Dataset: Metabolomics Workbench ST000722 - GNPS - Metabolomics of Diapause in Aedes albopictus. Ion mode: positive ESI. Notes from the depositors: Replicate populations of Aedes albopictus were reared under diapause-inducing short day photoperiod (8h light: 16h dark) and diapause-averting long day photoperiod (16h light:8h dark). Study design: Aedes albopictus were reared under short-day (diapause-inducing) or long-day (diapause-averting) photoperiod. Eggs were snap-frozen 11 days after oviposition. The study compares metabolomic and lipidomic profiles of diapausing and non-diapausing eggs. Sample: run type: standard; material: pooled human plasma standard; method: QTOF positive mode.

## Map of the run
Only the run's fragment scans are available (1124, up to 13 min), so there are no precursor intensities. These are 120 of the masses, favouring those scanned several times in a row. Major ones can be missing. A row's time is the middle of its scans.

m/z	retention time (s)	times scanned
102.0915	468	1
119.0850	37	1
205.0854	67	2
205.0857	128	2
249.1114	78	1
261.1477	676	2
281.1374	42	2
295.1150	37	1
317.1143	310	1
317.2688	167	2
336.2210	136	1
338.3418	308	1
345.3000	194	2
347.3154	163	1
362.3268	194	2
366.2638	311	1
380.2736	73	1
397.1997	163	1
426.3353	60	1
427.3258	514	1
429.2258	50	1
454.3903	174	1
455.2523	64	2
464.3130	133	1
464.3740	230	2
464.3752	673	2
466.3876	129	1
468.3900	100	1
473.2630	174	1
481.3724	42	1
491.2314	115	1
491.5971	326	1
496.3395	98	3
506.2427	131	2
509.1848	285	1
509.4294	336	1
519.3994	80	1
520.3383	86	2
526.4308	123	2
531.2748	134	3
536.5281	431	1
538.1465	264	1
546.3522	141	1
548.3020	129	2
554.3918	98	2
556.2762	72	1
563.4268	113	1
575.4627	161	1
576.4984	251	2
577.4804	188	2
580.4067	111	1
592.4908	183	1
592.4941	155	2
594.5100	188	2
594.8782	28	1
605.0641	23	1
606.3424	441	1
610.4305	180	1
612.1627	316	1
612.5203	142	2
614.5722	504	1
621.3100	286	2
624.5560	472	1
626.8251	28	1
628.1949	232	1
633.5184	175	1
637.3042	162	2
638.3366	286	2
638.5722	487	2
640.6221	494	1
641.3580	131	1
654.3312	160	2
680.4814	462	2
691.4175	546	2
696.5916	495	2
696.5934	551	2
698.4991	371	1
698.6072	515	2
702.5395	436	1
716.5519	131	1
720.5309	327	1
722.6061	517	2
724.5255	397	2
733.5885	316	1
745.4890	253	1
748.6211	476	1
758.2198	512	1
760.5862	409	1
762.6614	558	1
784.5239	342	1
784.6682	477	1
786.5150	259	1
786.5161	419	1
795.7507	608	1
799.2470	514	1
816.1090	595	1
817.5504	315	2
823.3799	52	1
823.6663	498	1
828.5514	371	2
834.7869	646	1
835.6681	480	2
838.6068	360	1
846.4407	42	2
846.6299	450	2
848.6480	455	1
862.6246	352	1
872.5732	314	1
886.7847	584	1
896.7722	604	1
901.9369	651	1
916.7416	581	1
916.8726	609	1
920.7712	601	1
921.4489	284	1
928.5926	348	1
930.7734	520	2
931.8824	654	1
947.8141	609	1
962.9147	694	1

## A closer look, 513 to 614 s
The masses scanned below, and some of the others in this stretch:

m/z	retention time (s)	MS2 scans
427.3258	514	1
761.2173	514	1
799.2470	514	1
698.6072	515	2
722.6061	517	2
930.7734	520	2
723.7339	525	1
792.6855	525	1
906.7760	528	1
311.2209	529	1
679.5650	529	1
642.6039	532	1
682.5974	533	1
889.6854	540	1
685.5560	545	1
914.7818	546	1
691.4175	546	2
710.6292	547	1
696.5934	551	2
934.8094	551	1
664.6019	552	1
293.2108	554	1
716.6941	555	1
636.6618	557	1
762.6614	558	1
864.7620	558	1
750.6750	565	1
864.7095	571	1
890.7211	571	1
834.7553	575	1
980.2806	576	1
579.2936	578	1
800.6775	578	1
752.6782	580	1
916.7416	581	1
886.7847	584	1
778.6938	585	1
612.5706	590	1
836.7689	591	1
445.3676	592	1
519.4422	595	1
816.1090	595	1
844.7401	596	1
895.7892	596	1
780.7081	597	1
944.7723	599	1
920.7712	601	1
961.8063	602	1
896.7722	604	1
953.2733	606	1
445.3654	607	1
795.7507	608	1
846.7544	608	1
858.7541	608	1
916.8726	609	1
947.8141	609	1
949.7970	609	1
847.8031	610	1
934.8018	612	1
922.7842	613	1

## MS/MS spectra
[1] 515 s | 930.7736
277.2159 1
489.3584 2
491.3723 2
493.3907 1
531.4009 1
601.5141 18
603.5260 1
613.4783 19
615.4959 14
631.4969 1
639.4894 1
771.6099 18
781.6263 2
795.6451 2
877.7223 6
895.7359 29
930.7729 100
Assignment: Ion C57H104NO8+, likely [M+NH4]+ of C57H100O8; structure open. Estimated probability 0.94. Likely class: Glycerolipids.
Annotated peaks:
- m/z 277.2159 C18H29O2+
- m/z 489.3584 C30H49O5+
- m/z 491.3723 C30H51O5+
- m/z 601.5141 C39H69O4+
- m/z 613.4783 C39H65O5+
- m/z 615.4959 C39H67O5+
- m/z 771.6099 C48H83O7+ (C9H21NO lost)
- m/z 877.7223 C57H97O6+ (2 H2O + NH3 lost)
- m/z 895.7359 C57H99O7+ (H2O + NH3 lost)
- m/z 930.7729 precursor

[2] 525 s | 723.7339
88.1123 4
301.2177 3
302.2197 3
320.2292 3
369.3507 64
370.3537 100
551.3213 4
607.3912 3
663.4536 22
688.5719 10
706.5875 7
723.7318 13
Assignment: Tentative formulas, best first: C46H95N2O3+ 0.63. Top candidate: [M+H]+ of C46H94N2O3. Under C46H95N2O3+: assigned product ions: 369.3507 C27H45+, 88.1123 C5H14N+.

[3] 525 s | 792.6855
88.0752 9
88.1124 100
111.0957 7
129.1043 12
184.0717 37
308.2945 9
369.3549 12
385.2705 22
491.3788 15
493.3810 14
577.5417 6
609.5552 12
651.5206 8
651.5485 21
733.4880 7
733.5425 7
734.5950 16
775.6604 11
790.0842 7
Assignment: Neutral losses: NH3 to 775.6604. By mass alone: 88.1124 C5H14N+, 88.0752 C4H10NO+.

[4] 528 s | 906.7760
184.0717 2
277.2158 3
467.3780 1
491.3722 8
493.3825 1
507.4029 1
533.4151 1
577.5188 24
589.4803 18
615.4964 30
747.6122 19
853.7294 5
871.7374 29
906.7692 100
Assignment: The ion is C55H104NO8+. Estimated probability 0.99. Likely class: Glycerolipids.
Annotated peaks:
- m/z 277.2158 C18H29O2+
- m/z 491.3722 C30H51O5+
- m/z 577.5188 C37H69O4+
- m/z 589.4803 C37H65O5+
- m/z 747.6122 C46H83O7+ (C9H21NO lost)
- m/z 853.7294 C55H97O6+ (2 H2O + NH3 lost)
- m/z 871.7374 C55H99O7+ (H2O + NH3 lost)
- m/z 906.7692 precursor

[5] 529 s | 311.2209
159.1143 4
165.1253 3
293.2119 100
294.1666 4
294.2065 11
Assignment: A weak lead: FA 18:3;O2, C18H30O4, [M+H]+. Estimated probability 0.70.
Annotated peaks:
- m/z 293.2119 C18H29O3+ (H2O lost)

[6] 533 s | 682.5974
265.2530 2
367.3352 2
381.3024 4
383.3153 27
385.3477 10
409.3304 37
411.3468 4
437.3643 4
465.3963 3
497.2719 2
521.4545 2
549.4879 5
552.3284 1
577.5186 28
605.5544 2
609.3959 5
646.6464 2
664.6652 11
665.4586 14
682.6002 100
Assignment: Level 3: TG 38:1 | C41H76O6 | [M+NH4]+.
Annotated peaks:
- m/z 265.2530 C18H33O+
- m/z 367.3352 C27H43+
- m/z 383.3153 C23H43O4+
- m/z 409.3304 C25H45O4+
- m/z 411.3468 C25H47O4+
- m/z 437.3643 C27H49O4+
- m/z 465.3963 C29H53O4+
- m/z 521.4545 C33H61O4+ (C8H19NO2 lost)
- m/z 549.4879 C35H65O4+ (C6H15NO2 lost)
- m/z 577.5186 C37H69O4+ (C4H11NO2 lost)
- m/z 682.6002 precursor

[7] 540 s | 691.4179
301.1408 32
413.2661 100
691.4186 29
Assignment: Tentative composition C40H60NaO8+. A better scan would help confirm this. Estimated probability 0.79.
Annotated peaks:
- m/z 301.1408 C16H22NaO4+
- m/z 691.4186 precursor

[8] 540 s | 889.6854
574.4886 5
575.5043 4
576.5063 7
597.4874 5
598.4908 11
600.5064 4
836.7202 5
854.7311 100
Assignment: Tentative composition C55H94NaO7+. This ion alone may not settle the call. Much of the strong signal is not assigned to this ion.

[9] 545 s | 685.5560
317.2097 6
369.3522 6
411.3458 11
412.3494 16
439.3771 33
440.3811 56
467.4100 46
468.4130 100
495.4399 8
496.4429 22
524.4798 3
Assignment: Tentative composition C45H74NaO3+. This ion alone may not settle the call. Much of the strong signal is not assigned to this ion.

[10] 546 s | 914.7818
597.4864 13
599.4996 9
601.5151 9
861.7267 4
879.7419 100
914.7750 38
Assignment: Tentative composition C57H104NO7+.
Annotated peaks:
- m/z 597.4864 C39H65O4+
- m/z 599.4996 C39H67O4+
- m/z 601.5151 C39H69O4+
- m/z 861.7267 C57H97O5+ (2 H2O + NH3 lost)
- m/z 879.7419 C57H99O6+ (H2O + NH3 lost)
- m/z 914.7750 precursor

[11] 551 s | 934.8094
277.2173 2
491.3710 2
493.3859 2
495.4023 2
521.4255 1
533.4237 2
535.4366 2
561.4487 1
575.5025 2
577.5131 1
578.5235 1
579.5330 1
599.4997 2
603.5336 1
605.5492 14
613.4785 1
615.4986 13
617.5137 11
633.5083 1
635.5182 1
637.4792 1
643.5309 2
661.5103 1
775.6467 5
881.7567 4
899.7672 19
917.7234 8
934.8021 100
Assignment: Tentative composition C57H108NO8+.
Annotated peaks:
- m/z 277.2173 C18H29O2+
- m/z 491.3710 C30H51O5+
- m/z 493.3859 C30H53O5+
- m/z 495.4023 C30H55O5+
- m/z 535.4366 C33H59O5+
- m/z 575.5025 C37H67O4+
- m/z 579.5330 C37H71O4+
- m/z 603.5336 C39H71O4+
- m/z 605.5492 C39H73O4+
- m/z 617.5137 C39H69O5+
- m/z 633.5083 C39H69O6+
- m/z 775.6467 C48H87O7+ (C9H21NO lost)
- m/z 881.7567 C57H101O6+ (2 H2O + NH3 lost)
- m/z 899.7672 C57H103O7+ (H2O + NH3 lost)
- m/z 934.8021 precursor

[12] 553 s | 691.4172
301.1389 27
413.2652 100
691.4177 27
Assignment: Tentative composition C40H60NaO8+. Estimated probability 0.56.
Annotated peaks:
- m/z 301.1389 C16H22NaO4+
- m/z 691.4177 precursor

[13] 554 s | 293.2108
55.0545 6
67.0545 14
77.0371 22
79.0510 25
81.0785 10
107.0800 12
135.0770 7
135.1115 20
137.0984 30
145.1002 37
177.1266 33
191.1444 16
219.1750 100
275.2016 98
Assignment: Tentative composition C18H29O3+. Estimated probability 0.76.
Annotated peaks:
- m/z 55.0545 C4H7+
- m/z 67.0545 C5H7+
- m/z 145.1002 C11H13+ (C7H16O3 lost)
- m/z 177.1266 C12H17O+ (C6H12O2 lost)
- m/z 219.1750 C15H23O+ (C3H6O2 lost)
- m/z 275.2016 C18H27O2+ (H2O lost)

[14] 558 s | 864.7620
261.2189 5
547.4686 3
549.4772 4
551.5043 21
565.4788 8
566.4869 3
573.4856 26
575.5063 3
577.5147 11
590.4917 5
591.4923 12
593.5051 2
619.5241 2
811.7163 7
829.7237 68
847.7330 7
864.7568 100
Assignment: Neutral losses: NH3 to 847.7330, H2O + NH3 to 829.7237.

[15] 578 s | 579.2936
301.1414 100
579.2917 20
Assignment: Tentative composition C32H44NaO8+. Estimated probability 0.82.

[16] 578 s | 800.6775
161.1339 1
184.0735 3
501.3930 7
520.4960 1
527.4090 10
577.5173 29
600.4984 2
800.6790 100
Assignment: Tentative composition C50H90NO6+.
Annotated peaks:
- m/z 501.3930 C32H53O4+
- m/z 527.4090 C34H55O4+
- m/z 577.5173 C37H69O4+
- m/z 600.4984 C38H66NO4+
- m/z 800.6790 precursor

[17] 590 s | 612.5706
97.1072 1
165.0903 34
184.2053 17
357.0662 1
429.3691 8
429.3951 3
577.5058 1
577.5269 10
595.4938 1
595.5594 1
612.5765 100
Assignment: Tentative formulas, best first: C41H74NO2+ 0.75. Under C41H74NO2+: fragments: 429.3691 C29H49O2+, 184.2053 C12H26N+, 165.0903 C10H13O2+.

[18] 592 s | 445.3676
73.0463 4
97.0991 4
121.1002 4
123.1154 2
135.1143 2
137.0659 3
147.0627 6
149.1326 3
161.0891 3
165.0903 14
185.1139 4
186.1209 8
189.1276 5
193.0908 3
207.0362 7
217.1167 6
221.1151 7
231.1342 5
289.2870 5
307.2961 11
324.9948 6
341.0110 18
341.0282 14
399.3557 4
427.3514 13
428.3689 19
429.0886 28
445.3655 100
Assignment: Tentative composition C29H49O3+.

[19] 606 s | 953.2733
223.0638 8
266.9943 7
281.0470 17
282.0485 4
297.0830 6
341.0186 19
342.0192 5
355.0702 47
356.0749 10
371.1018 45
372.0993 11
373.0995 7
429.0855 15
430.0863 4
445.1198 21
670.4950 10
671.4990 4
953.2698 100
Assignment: Reads as siloxane background ion. Estimated probability 0.95.

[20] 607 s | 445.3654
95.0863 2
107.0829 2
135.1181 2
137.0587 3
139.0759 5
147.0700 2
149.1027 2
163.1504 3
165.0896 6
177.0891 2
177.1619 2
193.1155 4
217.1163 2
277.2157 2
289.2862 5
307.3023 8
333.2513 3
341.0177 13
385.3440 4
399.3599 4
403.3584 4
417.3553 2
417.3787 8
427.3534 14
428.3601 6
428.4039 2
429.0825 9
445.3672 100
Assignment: Neutral losses: H2O to 427.3534, CH2O2 to 399.3599, C2H4O2 to 385.3440. By mass alone: 95.0863 C7H11+.

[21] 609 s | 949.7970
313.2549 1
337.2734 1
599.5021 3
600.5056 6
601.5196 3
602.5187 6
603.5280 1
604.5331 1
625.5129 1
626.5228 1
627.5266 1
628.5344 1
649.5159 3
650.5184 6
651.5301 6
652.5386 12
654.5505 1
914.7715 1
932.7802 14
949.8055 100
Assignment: Tentative composition C61H106NO6+.

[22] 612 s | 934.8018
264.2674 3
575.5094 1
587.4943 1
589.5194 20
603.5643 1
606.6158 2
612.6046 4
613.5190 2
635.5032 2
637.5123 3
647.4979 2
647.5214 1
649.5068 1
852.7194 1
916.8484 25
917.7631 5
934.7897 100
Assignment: Tentative composition C55H109NNaO8+. This ion alone may not settle the call.

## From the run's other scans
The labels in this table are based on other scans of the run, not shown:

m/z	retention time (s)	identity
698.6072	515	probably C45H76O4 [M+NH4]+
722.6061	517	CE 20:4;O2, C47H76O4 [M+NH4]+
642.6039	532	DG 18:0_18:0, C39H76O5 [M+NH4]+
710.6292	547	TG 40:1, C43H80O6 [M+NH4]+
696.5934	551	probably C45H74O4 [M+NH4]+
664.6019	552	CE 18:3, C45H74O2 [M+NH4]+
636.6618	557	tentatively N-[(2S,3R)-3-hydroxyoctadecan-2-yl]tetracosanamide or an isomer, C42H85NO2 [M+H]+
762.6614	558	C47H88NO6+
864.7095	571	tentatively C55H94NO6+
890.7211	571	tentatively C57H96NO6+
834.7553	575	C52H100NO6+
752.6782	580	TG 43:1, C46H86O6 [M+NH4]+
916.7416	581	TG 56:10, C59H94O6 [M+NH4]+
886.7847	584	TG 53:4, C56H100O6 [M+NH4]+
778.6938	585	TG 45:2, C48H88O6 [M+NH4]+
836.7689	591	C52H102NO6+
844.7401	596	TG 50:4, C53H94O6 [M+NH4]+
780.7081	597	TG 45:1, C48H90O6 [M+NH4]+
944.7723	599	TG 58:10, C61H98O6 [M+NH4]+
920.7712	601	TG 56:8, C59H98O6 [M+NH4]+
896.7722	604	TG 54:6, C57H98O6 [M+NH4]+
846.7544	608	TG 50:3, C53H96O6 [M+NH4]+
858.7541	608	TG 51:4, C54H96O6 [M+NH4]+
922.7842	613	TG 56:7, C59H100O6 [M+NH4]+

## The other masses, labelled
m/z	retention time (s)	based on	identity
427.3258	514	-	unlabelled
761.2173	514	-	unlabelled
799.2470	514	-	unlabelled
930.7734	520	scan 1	probably C57H100O8 [M+NH4]+
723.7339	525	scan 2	unlabelled
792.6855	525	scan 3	unlabelled
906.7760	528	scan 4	C55H104NO8+
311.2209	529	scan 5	tentatively FA 18:3;O2, C18H30O4 [M+H]+
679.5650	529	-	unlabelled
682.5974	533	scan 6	TG 38:1, C41H76O6 [M+NH4]+
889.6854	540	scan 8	tentatively C55H94NaO7+ (the spectrum may be mixed)
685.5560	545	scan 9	tentatively C45H74NaO3+ (the spectrum may be mixed)
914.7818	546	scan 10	tentatively C57H104NO7+
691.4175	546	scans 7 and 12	tentatively C40H60NaO8+
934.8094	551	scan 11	tentatively C57H108NO8+
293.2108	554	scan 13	tentatively C18H29O3+
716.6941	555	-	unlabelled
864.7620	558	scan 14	unlabelled
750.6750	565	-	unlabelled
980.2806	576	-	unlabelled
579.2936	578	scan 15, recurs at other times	tentatively C32H44NaO8+ (perhaps background, or a peak's tail)
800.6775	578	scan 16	tentatively C50H90NO6+
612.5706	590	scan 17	unlabelled
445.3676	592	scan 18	tentatively C29H49O3+
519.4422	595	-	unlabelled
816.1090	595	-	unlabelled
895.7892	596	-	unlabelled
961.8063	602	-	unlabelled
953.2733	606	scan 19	probably a siloxane background ion
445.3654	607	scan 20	unlabelled
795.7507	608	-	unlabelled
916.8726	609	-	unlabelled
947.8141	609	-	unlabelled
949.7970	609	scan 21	perhaps an isotope peak of C61H106NO6+
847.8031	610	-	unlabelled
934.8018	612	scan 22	tentatively C55H109NNaO8+